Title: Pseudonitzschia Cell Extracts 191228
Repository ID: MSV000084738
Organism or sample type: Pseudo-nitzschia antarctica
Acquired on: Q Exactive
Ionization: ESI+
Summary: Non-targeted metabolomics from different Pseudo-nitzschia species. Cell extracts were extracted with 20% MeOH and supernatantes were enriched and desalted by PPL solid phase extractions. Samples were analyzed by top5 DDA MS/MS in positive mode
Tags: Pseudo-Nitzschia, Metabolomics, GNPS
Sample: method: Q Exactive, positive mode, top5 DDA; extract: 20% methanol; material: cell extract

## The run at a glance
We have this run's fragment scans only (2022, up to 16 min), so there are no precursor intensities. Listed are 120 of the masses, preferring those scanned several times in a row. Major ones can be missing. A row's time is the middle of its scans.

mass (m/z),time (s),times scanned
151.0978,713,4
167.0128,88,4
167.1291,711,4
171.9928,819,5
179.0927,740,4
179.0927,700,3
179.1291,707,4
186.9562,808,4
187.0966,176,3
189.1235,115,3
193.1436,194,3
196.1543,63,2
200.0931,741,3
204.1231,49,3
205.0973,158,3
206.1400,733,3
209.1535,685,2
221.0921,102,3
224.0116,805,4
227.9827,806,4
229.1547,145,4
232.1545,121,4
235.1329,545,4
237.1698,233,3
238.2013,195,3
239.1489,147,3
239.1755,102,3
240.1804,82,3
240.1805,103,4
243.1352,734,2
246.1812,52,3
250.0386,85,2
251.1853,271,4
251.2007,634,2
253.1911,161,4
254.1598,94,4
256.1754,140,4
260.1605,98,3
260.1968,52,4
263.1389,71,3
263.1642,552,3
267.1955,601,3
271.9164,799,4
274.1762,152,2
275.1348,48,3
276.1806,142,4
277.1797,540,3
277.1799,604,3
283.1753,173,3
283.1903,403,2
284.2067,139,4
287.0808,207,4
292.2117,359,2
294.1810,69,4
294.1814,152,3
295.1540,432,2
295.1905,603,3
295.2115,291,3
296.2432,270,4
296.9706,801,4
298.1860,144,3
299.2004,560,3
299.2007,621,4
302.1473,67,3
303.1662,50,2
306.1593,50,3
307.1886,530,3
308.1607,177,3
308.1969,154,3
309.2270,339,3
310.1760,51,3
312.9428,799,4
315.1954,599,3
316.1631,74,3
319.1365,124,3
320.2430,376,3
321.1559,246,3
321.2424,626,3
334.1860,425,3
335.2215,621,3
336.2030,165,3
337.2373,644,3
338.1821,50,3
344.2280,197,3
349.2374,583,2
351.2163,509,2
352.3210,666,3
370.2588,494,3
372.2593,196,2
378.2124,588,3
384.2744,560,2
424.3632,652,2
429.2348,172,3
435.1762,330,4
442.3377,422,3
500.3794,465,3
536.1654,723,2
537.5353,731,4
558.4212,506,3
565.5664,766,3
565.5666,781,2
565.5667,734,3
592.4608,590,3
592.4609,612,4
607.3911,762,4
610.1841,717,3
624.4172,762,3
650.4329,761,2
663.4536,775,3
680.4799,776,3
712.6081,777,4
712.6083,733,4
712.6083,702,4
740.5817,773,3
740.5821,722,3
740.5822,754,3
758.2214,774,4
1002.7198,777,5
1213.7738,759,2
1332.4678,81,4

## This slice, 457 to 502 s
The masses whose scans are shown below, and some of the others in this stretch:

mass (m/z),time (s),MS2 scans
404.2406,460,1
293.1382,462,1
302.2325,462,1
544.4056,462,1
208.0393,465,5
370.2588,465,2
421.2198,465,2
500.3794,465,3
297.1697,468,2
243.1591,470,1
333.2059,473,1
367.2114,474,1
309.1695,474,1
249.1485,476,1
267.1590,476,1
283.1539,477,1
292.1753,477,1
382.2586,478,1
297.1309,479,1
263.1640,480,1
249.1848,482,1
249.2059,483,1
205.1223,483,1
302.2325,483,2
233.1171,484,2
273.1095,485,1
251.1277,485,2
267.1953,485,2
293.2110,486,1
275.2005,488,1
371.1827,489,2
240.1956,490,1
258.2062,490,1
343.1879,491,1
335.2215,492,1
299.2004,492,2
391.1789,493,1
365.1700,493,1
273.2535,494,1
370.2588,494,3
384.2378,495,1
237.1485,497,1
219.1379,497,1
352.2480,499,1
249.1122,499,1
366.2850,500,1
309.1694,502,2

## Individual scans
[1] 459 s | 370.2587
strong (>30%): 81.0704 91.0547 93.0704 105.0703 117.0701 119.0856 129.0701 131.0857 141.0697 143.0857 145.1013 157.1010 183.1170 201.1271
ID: C20H36NO5+; most likely C20H32O5 as [M+NH4]+. No structure assigned. (p = 0.99).
Assigned peaks: 201.1271 C14H17O+ | 183.1170 C14H15+ | 157.1010 C12H13+ | 145.1013 C11H13+ | 143.0857 C11H11+ | 141.0697 C11H9+ | 131.0857 C10H11+ | 129.0701 C10H9+ | 119.0856 C9H11+ | 117.0701 C9H9+ | 105.0703 C8H9+ | 93.0704 C7H9+ | 91.0547 C7H7+ | 81.0704 C6H9+

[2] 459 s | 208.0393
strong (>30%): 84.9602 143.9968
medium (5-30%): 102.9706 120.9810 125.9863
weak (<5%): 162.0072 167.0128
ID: Likely calcium adduct ion: CaC7H10N3O2+. (p = 0.80)

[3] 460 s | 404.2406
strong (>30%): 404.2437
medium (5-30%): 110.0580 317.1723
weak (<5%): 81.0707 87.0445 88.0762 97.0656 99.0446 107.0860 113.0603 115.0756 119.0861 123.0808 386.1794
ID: C21H35NNaO5+; most likely C21H35NO5 as [M+Na]+. No structure assigned. This ion alone may not settle the call. (p = 0.83).
Assigned peaks: 404.2437 C21H35NNaO5+ (precursor) | 317.1723 C17H26NaO4+ (C4H9NO lost) | 123.0808 C8H11O+ | 119.0861 C9H11+ | 115.0756 C6H11O2+ | 113.0603 C6H9O2+ | 110.0580 C4H9NNaO+ | 107.0860 C8H11+ | 99.0446 C5H7O2+ | 97.0656 C6H9O+ | 88.0762 C4H10NO+ | 87.0445 C4H7O2+ | 81.0707 C6H9+

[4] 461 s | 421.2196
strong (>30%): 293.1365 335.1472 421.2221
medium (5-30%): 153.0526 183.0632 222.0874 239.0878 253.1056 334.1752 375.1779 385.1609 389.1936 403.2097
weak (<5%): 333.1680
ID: Tentative composition C21H34NaO7+. (p = 0.83).
Assigned peaks: 421.2221 C21H34NaO7+ (precursor) | 403.2097 C21H32NaO6+ (H2O lost) | 389.1936 C20H30NaO6+ (CH4O lost) | 375.1779 C19H28NaO6+ (C2H6O lost) | 335.1472 C16H24NaO6+ (C5H10O lost) | 334.1752 C17H27NaO5+• | 333.1680 C17H26NaO5+ (C4H8O2 lost) | 293.1365 C14H22NaO5+ | 253.1056 C11H18NaO5+ | 183.0632 C7H12NaO4+ | 153.0526 C6H10NaO3+

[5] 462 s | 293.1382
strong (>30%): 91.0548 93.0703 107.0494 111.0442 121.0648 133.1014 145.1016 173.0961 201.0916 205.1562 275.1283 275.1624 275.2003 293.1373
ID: Mass differences fit H2O to 275.1283. Low-mass fragments fit 145.1016 C11H13+, 133.1014 C10H13+, 121.0648 C8H9O+, 111.0442 C6H7O2+, 107.0494 C7H7O+, 93.0703 C7H9+, 91.0548 C7H7+. Possible markers: 91.0548 (benzyl or tropylium).

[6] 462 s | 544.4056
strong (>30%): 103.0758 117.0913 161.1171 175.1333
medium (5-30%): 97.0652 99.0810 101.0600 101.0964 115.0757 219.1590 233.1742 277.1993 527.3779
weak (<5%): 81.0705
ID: C26H58NO10+; most likely C26H54O10 as [M+NH4]+. No structure assigned. (p = 0.99).
Assigned peaks: 219.1590 C11H23O4+ | 175.1333 C9H19O3+ | 161.1171 C8H17O3+ | 117.0913 C6H13O2+ | 115.0757 C6H11O2+ | 103.0758 C5H11O2+ | 101.0964 C6H13O+ | 101.0600 C5H9O2+ | 99.0810 C6H11O+ | 97.0652 C6H9O+ | 81.0705 C6H9+
Candidates for C26H54O10 [M+NH4]+, with the chance of each: CC(O)COC(C)COC(C)COC(C)COC(C)COC(C)COC(C)COC(C)COCCO (in silico) (0.15) | CCOCC(O)COC(C)COC(C)COC(C)COC(C)COC(C)COC(C)COC(C)CO (0.05) | CC(CO)OCC(C)OCC(C)OCC(C)OCC(C)OCC(C)OCC(C)OCC(C)OCCO (in silico) (0.05) | none of these (0.75)

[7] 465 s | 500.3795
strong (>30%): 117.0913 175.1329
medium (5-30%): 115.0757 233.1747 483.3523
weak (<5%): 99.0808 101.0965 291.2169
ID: Likely PPG (8), CC(O)COC(C)COC(C)COC(C)COC(C)COC(C)COC(C)COC(C)CO (C24H50O9, [M+NH4]+). (p = 0.77). Likely class: Organooxygen compounds.
Assigned peaks: 233.1747 C12H25O4+ | 175.1329 C9H19O3+ | 117.0913 C6H13O2+ | 115.0757 C6H11O2+ | 99.0808 C6H11O+
Candidates for C24H50O9 [M+NH4]+, with the chance of each: PPG (8), CC(O)COC(C)COC(C)COC(C)COC(C)COC(C)COC(C)COC(C)CO (0.77) | OCCCOCCCOCCCOCCCOCCCOCCCOCCCOCCCO (0.05) | CC(O)COC(C)COC(C)COC(C)COCC(C)OCC(C)OCC(C)OCC(C)O (0.04) | none of these (0.14)

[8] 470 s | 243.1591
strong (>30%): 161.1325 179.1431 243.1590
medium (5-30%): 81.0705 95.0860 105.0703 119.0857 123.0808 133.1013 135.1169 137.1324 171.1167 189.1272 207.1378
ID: A weak lead: FA 13:2;O2, C13H22O4, [M+H]+. (p = 0.51).
Assigned peaks: 243.1590 C13H23O4+ (precursor) | 207.1378 C13H19O2+ (2 H2O lost) | 189.1272 C13H17O+ (3 H2O lost) | 179.1431 C12H19O+ (CH2O2 + H2O lost) | 171.1167 C13H15+ | 161.1325 C12H17+ | 137.1324 C10H17+ | 135.1169 C10H15+ | 133.1013 C10H13+ | 123.0808 C8H11O+ | 119.0857 C9H11+ | 105.0703 C8H9+ | 95.0860 C7H11+ | 81.0705 C6H9+

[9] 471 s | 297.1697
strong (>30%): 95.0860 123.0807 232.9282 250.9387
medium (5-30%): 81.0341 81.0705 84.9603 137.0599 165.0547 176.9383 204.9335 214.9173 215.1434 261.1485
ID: C16H25O5+; most likely C16H24O5 as [M+H]+. No structure assigned. (p = 0.90).
Assigned peaks: 261.1485 C16H21O3+ (2 H2O lost) | 215.1434 C15H19O+ | 165.0547 C9H9O3+ | 137.0599 C8H9O2+ | 123.0807 C8H11O+ | 95.0860 C7H11+ | 81.0705 C6H9+ | 81.0341 C5H5O+

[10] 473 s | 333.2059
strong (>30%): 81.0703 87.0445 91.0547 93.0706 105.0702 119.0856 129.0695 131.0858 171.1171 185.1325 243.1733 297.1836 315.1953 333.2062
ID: Mass differences fit H2O to 315.1953. Low-mass fragments fit 171.1171 C13H15+, 131.0858 C10H11+, 119.0856 C9H11+, 105.0702 C8H9+, 93.0706 C7H9+, 91.0547 C7H7+, 87.0445 C4H7O2+, 81.0703 C6H9+. Possible markers: 91.0547 (benzyl or tropylium).

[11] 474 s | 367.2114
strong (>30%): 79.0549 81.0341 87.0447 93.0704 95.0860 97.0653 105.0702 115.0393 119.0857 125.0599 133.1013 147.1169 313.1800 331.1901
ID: The ion is C20H31O6+. (p = 1.00).
Assigned peaks: 313.1800 C20H25O3+ (3 H2O lost) | 147.1169 C11H15+ | 133.1013 C10H13+ | 125.0599 C7H9O2+ | 119.0857 C9H11+ | 115.0393 C5H7O3+ | 105.0702 C8H9+ | 97.0653 C6H9O+ | 95.0860 C7H11+ | 93.0704 C7H9+ | 87.0447 C4H7O2+ | 81.0341 C5H5O+ | 79.0549 C6H7+

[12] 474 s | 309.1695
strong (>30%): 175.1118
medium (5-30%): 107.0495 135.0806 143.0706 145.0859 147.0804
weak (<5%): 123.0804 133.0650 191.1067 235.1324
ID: The ion is C17H25O5+. (p = 0.97).
Assigned peaks: 191.1067 C12H15O2+ | 175.1118 C12H15O+ | 147.0804 C10H11O+ | 145.0859 C7H13O3+ | 143.0706 C7H11O3+ | 135.0806 C9H11O+ | 133.0650 C9H9O+ | 107.0495 C7H7O+

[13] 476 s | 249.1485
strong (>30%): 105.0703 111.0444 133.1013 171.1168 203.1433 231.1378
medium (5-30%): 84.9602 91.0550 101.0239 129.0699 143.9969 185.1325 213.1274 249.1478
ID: The ion is C15H21O3+. (p = 1.00).
Assigned peaks: 249.1478 C15H21O3+ (precursor) | 231.1378 C15H19O2+ (H2O lost) | 213.1274 C15H17O+ (2 H2O lost) | 203.1433 C14H19O+ (CH2O2 lost) | 185.1325 C14H17+ (CH2O2 + H2O lost) | 171.1168 C13H15+ (C2H6O3 lost) | 133.1013 C10H13+ | 129.0699 C10H9+ | 111.0444 C6H7O2+ | 105.0703 C8H9+ | 101.0239 C4H5O3+ | 91.0550 C7H7+

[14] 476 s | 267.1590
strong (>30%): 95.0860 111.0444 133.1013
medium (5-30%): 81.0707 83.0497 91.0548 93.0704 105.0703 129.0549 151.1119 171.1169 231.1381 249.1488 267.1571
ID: The ion is C15H23O4+. (p = 1.00).
Assigned peaks: 267.1571 C15H23O4+ (precursor) | 249.1488 C15H21O3+ (H2O lost) | 231.1381 C15H19O2+ (2 H2O lost) | 171.1169 C13H15+ | 151.1119 C10H15O+ | 133.1013 C10H13+ | 129.0549 C6H9O3+ | 111.0444 C6H7O2+ | 105.0703 C8H9+ | 95.0860 C7H11+ | 93.0704 C7H9+ | 91.0548 C7H7+ | 83.0497 C5H7O+ | 81.0707 C6H9+

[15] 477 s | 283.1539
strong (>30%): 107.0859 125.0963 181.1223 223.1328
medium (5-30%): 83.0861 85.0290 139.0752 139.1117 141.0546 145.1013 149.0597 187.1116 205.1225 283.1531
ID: C15H23O5+; most likely C15H22O5 as [M+H]+. No structure assigned. (p = 0.89).
Assigned peaks: 283.1531 C15H23O5+ (precursor) | 223.1328 C13H19O3+ (C2H4O2 lost) | 205.1225 C13H17O2+ (C2H6O3 lost) | 187.1116 C13H15O+ | 181.1223 C11H17O2+ | 149.0597 C9H9O2+ | 145.1013 C11H13+ | 141.0546 C7H9O3+ | 139.1117 C9H15O+ | 139.0752 C8H11O2+ | 125.0963 C8H13O+ | 107.0859 C8H11+ | 85.0290 C4H5O2+ | 83.0861 C6H11+

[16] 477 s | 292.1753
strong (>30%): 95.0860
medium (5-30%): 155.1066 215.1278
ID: The ion is C13H26NO6+. (p = 1.00). Likely class: Carboxylic acids and derivatives.
Assigned peaks: 215.1278 C11H19O4+ (C2H7NO2 lost) | 155.1066 C9H15O2+ | 95.0860 C7H11+

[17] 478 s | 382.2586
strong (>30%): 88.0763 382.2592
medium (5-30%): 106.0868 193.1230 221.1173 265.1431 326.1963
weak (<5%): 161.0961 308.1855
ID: C21H36NO5+; most likely C21H35NO5 as [M+H]+. No structure assigned. (p = 0.90).
Assigned peaks: 382.2592 C21H36NO5+ (precursor) | 326.1963 C17H28NO5+ (C4H8 lost) | 221.1173 C13H17O3+ | 193.1230 C12H17O2+ | 161.0961 C11H13O+ | 106.0868 C4H12NO2+ | 88.0763 C4H10NO+

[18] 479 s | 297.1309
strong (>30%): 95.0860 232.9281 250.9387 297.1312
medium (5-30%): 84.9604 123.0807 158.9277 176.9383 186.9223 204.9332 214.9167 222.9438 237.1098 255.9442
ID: C13H22NaO6+; most likely C13H22O6 as [M+Na]+. No structure assigned. Some main peaks are unassigned, so the spectrum may be mixed.

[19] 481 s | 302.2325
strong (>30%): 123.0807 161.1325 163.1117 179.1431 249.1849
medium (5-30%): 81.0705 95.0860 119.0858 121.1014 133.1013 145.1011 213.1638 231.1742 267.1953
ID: C16H32NO4+; most likely C16H28O4 as [M+NH4]+. No structure assigned. (p = 0.79).
Assigned peaks: 267.1953 C16H27O3+ (H2O + NH3 lost) | 249.1849 C16H25O2+ (2 H2O + NH3 lost) | 231.1742 C16H23O+ | 213.1638 C16H21+ | 163.1117 C11H15O+ | 161.1325 C12H17+ | 145.1011 C11H13+ | 133.1013 C10H13+ | 123.0807 C8H11O+ | 121.1014 C9H13+ | 119.0858 C9H11+ | 95.0860 C7H11+ | 81.0705 C6H9+

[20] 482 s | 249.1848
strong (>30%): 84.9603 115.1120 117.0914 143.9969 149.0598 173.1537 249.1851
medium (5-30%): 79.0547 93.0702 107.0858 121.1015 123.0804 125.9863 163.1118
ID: The ion is C16H25O2+. (p = 0.99).
Assigned peaks: 249.1851 C16H25O2+ (precursor) | 173.1537 C10H21O2+ (C6H4 lost) | 163.1118 C11H15O+ (C5H10O lost) | 149.0598 C9H9O2+ | 123.0804 C8H11O+ | 121.1015 C9H13+ | 117.0914 C6H13O2+ | 115.1120 C7H15O+ | 107.0858 C8H11+ | 93.0702 C7H9+ | 79.0547 C6H7+

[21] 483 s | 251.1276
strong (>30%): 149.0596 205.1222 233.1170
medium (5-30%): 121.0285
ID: C14H19O4+; most likely C14H18O4 as [M+H]+. No structure assigned. (p = 1.00). Likely class: Organooxygen compounds.
Assigned peaks: 233.1170 C14H17O3+ (H2O lost) | 205.1222 C13H17O2+ (CH2O2 lost) | 149.0596 C9H9O2+ | 121.0285 C7H5O2+
Candidates for C14H18O4 [M+H]+, with the chance of each: 5-(4-ethoxyphenyl)-3-methyl-5-oxopentanoic acid, CCOc1ccc(C(=O)CC(C)CC(=O)O)cc1 (0.22) | 6-(4-ethoxyphenyl)-6-oxohexanoic acid, CCOc1ccc(C(=O)CCCCC(=O)O)cc1 (0.17) | none of these (0.61)

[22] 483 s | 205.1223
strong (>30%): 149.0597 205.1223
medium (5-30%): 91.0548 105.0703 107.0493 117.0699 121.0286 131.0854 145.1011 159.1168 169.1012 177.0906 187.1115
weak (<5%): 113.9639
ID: The ion is C13H17O2+. Possibly formed in the source. (p = 1.00).
Assigned peaks: 205.1223 C13H17O2+ (precursor) | 187.1115 C13H15O+ (H2O lost) | 177.0906 C11H13O2+ (C2H4 lost) | 169.1012 C13H13+ (2 H2O lost) | 159.1168 C12H15+ (CH2O2 lost) | 149.0597 C9H9O2+ (C4H8 lost) | 145.1011 C11H13+ (C2H4O2 lost) | 131.0854 C10H11+ (C3H6O2 lost) | 121.0286 C7H5O2+ (C6H12 lost) | 117.0699 C9H9+ (C4H8O2 lost) | 107.0493 C7H7O+ (C6H10O lost) | 105.0703 C8H9+ | 91.0548 C7H7+

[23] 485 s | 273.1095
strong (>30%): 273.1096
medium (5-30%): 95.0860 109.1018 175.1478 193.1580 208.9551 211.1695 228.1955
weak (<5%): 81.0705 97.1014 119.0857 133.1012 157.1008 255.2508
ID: Appears at about the same time as scan 21, and the two masses fit one molecule, C14H18O4, as [M+H]+ there and [M+Na]+ here. That would make the ion C14H18NaO4+.

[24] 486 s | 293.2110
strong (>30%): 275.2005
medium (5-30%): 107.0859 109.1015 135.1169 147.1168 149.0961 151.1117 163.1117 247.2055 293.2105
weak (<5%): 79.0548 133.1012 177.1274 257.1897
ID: The ion is C18H29O3+. (p = 1.00).
Assigned peaks: 293.2105 C18H29O3+ (precursor) | 275.2005 C18H27O2+ (H2O lost) | 247.2055 C17H27O+ (CH2O2 lost) | 177.1274 C12H17O+ | 163.1117 C11H15O+ | 151.1117 C10H15O+ | 149.0961 C10H13O+ | 147.1168 C11H15+ | 135.1169 C10H15+ | 133.1012 C10H13+ | 109.1015 C8H13+ | 107.0859 C8H11+ | 79.0548 C6H7+

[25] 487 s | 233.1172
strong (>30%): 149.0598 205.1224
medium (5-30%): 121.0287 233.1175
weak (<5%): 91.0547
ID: Elutes with scan 21, and together they fit one molecule, C14H18O4, as [M+H]+ there and [M+H-H2O]+ here. That would make the ion C14H17O3+.
Assigned peaks: 233.1175 C14H17O3+ (precursor) | 205.1224 C13H17O2+ (CO lost) | 149.0598 C9H9O2+ (C5H8O lost) | 121.0287 C7H5O2+

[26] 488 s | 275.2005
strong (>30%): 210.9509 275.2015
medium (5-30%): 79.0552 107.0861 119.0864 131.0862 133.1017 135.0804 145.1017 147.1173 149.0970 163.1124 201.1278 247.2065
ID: The ion is C18H27O2+. (p = 1.00).
Assigned peaks: 275.2015 C18H27O2+ (precursor) | 247.2065 C17H27O+ (CO lost) | 201.1278 C14H17O+ (C4H10O lost) | 163.1124 C11H15O+ | 149.0970 C10H13O+ | 147.1173 C11H15+ | 145.1017 C11H13+ | 135.0804 C9H11O+ | 133.1017 C10H13+ | 131.0862 C10H11+ | 119.0864 C9H11+ | 107.0861 C8H11+ | 79.0552 C6H7+

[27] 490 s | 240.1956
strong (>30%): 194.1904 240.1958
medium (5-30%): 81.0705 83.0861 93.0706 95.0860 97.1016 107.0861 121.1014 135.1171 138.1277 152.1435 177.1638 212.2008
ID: The ion is C14H26NO2+. (p = 1.00).
Assigned peaks: 240.1958 C14H26NO2+ (precursor) | 212.2008 C13H26NO+ (CO lost) | 194.1904 C13H24N+ (CH2O2 lost) | 177.1638 C13H21+ (CH5NO2 lost) | 152.1435 C10H18N+ (C4H8O2 lost) | 138.1277 C9H16N+ | 135.1171 C10H15+ | 121.1014 C9H13+ | 107.0861 C8H11+ | 97.1016 C7H13+ | 95.0860 C7H11+ | 93.0706 C7H9+ | 83.0861 C6H11+ | 81.0705 C6H9+

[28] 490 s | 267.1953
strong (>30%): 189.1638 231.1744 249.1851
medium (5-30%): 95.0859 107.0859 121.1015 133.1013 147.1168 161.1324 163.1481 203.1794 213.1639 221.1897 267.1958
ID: Comes out with scan 19, and the two masses fit one molecule, C16H28O4, as [M+NH4]+ there and [M+H-H2O]+ here. The ion is then C16H27O3+.
Assigned peaks: 267.1958 C16H27O3+ (precursor) | 249.1851 C16H25O2+ (H2O lost) | 231.1744 C16H23O+ (2 H2O lost) | 221.1897 C15H25O+ (CH2O2 lost) | 213.1639 C16H21+ (3 H2O lost) | 203.1794 C15H23+ (CH2O2 + H2O lost) | 189.1638 C14H21+ (C2H6O3 lost) | 163.1481 C12H19+ | 161.1324 C12H17+ | 147.1168 C11H15+ | 133.1013 C10H13+ | 121.1015 C9H13+ | 107.0859 C8H11+ | 95.0859 C7H11+

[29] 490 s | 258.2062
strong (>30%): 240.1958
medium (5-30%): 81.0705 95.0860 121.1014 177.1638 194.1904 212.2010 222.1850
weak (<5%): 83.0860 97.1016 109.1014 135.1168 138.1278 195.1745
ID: C14H28NO3+; most likely C14H27NO3 as [M+H]+. No structure assigned. (p = 1.00). Likely class: Fatty Acyls.
Assigned peaks: 240.1958 C14H26NO2+ (H2O lost) | 222.1850 C14H24NO+ (2 H2O lost) | 212.2010 C13H26NO+ (CH2O2 lost) | 195.1745 C13H23O+ (CH5NO2 lost) | 194.1904 C13H24N+ (CH2O2 + H2O lost) | 177.1638 C13H21+ | 138.1278 C9H16N+ | 121.1014 C9H13+ | 109.1014 C8H13+ | 95.0860 C7H11+ | 83.0860 C6H11+ | 81.0705 C6H9+
Candidates for C14H27NO3 [M+H]+, with the chance of each: 14-amino-14-oxotetradecanoic acid, NC(=O)CCCCCCCCCCCCC(=O)O (in silico) (0.12) | 14-amino-7-oxotetradecanoic acid, NCCCCCCCC(=O)CCCCCC(=O)O (0.06) | none of these (0.82)

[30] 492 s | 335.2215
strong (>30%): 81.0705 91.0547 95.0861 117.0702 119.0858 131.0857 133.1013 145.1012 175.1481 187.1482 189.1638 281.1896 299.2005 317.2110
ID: The ion is C20H31O4+. (p = 1.00).
Assigned peaks: 317.2110 C20H29O3+ (H2O lost) | 299.2005 C20H27O2+ (2 H2O lost) | 189.1638 C14H21+ | 187.1482 C14H19+ | 175.1481 C13H19+ | 145.1012 C11H13+ | 133.1013 C10H13+ | 131.0857 C10H11+ | 119.0858 C9H11+ | 117.0702 C9H9+ | 95.0861 C7H11+ | 91.0547 C7H7+ | 81.0705 C6H9+

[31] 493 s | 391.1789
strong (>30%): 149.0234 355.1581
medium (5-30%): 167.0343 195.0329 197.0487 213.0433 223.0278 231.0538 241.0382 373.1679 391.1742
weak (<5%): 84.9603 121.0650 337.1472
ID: Tentative formulas, best first: C18H31O7S+, score 0.20. Mass differences fit 2 H2O to 355.1581. Low-mass fragments fit 149.0234 C8H5O3+. Possible markers: 149.0234 (phthalate).

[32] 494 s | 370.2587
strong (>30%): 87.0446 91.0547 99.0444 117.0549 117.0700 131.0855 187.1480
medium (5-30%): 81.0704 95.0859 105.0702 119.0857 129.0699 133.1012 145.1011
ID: C20H36NO5+; most likely C20H32O5 as [M+NH4]+. No structure assigned. (p = 0.96).
Assigned peaks: 187.1480 C14H19+ | 145.1011 C11H13+ | 133.1012 C10H13+ | 131.0855 C10H11+ | 129.0699 C10H9+ | 119.0857 C9H11+ | 117.0700 C9H9+ | 117.0549 C5H9O3+ | 105.0702 C8H9+ | 99.0444 C5H7O2+ | 95.0859 C7H11+ | 91.0547 C7H7+ | 87.0446 C4H7O2+ | 81.0704 C6H9+

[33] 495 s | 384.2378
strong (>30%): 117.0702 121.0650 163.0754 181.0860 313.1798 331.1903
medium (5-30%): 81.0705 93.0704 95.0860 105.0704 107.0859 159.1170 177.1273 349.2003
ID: C20H34NO6+; most likely C20H30O6 as [M+NH4]+. No structure assigned. (p = 0.98).
Assigned peaks: 331.1903 C20H27O4+ (2 H2O + NH3 lost) | 313.1798 C20H25O3+ | 181.0860 C10H13O3+ | 177.1273 C12H17O+ | 163.0754 C10H11O2+ | 159.1170 C12H15+ | 121.0650 C8H9O+ | 117.0702 C9H9+ | 107.0859 C8H11+ | 105.0704 C8H9+ | 95.0860 C7H11+ | 93.0704 C7H9+ | 81.0705 C6H9+

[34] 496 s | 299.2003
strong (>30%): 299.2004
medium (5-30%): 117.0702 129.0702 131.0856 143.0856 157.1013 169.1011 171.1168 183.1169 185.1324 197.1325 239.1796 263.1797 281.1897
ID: The ion is C20H27O2+. (p = 1.00).
Assigned peaks: 299.2004 C20H27O2+ (precursor) | 263.1797 C20H23+ (2 H2O lost) | 239.1796 C18H23+ (C2H4O2 lost) | 197.1325 C15H17+ | 185.1324 C14H17+ | 183.1169 C14H15+ | 171.1168 C13H15+ | 169.1011 C13H13+ | 157.1013 C12H13+ | 143.0856 C11H11+ | 131.0856 C10H11+ | 129.0702 C10H9+ | 117.0702 C9H9+

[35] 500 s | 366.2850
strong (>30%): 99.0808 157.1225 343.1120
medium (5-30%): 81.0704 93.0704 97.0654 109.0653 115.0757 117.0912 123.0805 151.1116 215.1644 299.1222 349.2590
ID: C18H40NO6+; most likely C18H36O6 as [M+NH4]+. No structure assigned. (p = 0.88).
Assigned peaks: 349.2590 C18H37O6+ (NH3 lost) | 157.1225 C9H17O2+ | 151.1116 C10H15O+ | 123.0805 C8H11O+ | 117.0912 C6H13O2+ | 115.0757 C6H11O2+ | 109.0653 C7H9O+ | 99.0808 C6H11O+ | 97.0654 C6H9O+ | 93.0704 C7H9+ | 81.0704 C6H9+
Candidates for C18H36O6 [M+NH4]+, with the chance of each: C=CCOCC(C)OCC(C)OCC(C)OCC(C)OCC(C)O (0.16) | CC1COC(C)COC(C)COC(C)COC(C)COC(C)CO1 (0.11) | 1,5,9,13,17,21-hexaoxacyclotetracosane, C1COCCCOCCCOCCCOCCCOCCCOC1 (0.07) | C=CCOC(C)COC(C)COC(C)COC(C)COC(C)CO (0.04) | none of these (0.62)

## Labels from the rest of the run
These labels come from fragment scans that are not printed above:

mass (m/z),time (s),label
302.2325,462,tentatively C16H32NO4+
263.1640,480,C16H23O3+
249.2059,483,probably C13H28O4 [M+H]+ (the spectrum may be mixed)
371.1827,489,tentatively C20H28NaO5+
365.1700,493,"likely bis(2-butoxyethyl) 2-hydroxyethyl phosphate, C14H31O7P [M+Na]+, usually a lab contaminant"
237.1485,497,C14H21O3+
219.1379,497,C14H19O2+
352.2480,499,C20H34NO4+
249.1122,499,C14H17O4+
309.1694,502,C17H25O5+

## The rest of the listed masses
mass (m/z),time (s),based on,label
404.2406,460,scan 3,probably C21H35NO5 [M+Na]+
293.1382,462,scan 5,not assigned
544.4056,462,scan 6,probably C26H54O10 [M+NH4]+
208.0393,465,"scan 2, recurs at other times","probably a calcium adduct ion (perhaps background, or a peak's tail)"
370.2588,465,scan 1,probably C20H32O5 [M+NH4]+
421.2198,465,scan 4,tentatively C21H34NaO7+
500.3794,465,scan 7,"likely PPG (8), C24H50O9 [M+NH4]+, usually a lab contaminant"
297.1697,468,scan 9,probably C16H24O5 [M+H]+
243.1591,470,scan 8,"tentatively FA 13:2;O2, C13H22O4 [M+H]+"
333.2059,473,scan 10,not assigned
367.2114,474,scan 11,C20H31O6+
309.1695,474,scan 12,C17H25O5+
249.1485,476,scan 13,C15H21O3+
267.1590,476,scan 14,C15H23O4+
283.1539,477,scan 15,probably C15H22O5 [M+H]+
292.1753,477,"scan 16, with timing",probably [M+NH4]+ of the molecule that gives 297.1309 (C13H22O6)
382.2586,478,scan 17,probably C21H35NO5 [M+H]+
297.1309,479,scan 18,probably C13H22O6 [M+Na]+ (the spectrum may be mixed)
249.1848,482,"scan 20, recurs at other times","C16H25O2+ (perhaps background, or a peak's tail)"
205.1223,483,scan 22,C13H17O2+
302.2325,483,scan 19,probably C16H28O4 [M+NH4]+
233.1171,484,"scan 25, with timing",probably [M+H-H2O]+ of the molecule that gives 251.1277 (C14H18O4)
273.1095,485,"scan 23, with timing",probably [M+Na]+ of the molecule that gives 251.1277 (C14H18O4)
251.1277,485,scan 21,probably C14H18O4 [M+H]+
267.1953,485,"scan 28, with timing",probably [M+H-H2O]+ of the molecule that gives 302.2325 (C16H28O4)
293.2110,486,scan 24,C18H29O3+
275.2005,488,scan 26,C18H27O2+
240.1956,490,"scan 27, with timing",probably [M+H-H2O]+ of the molecule that gives 258.2062 (C14H27NO3)
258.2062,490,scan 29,probably C14H27NO3 [M+H]+
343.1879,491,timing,"probably [M+H]+ of the molecule that gives 365.1700 (likely bis(2-butoxyethyl) 2-hydroxyethyl phosphate), usually a lab contaminant"
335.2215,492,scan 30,C20H31O4+
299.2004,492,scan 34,C20H27O2+
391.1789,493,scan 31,not assigned
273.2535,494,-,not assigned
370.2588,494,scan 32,probably C20H32O5 [M+NH4]+
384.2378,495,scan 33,probably C20H30O6 [M+NH4]+
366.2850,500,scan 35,probably C18H36O6 [M+NH4]+

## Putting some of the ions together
- At 479 s, 2 masses probably come from one molecule, C13H22O6: 297.1309 [M+Na]+ and 292.1753 [M+NH4]+.
- At 483 s, 2 masses probably come from one molecule, C16H28O4: 302.2325 [M+NH4]+ and 267.1953 [M+H-H2O]+.
- At 485 s, 3 masses probably come from one molecule, C14H18O4: 251.1277 [M+H]+, 273.1095 [M+Na]+ and 233.1171 [M+H-H2O]+.
- At 490 s, 2 masses probably come from one molecule, C14H27NO3: 258.2062 [M+H]+ and 240.1956 [M+H-H2O]+.
- At 493 s, 2 masses probably come from one molecule, likely bis(2-butoxyethyl) 2-hydroxyethyl phosphate (C14H31O7P), usually a lab contaminant: 365.1700 [M+Na]+ and 343.1879 [M+H]+.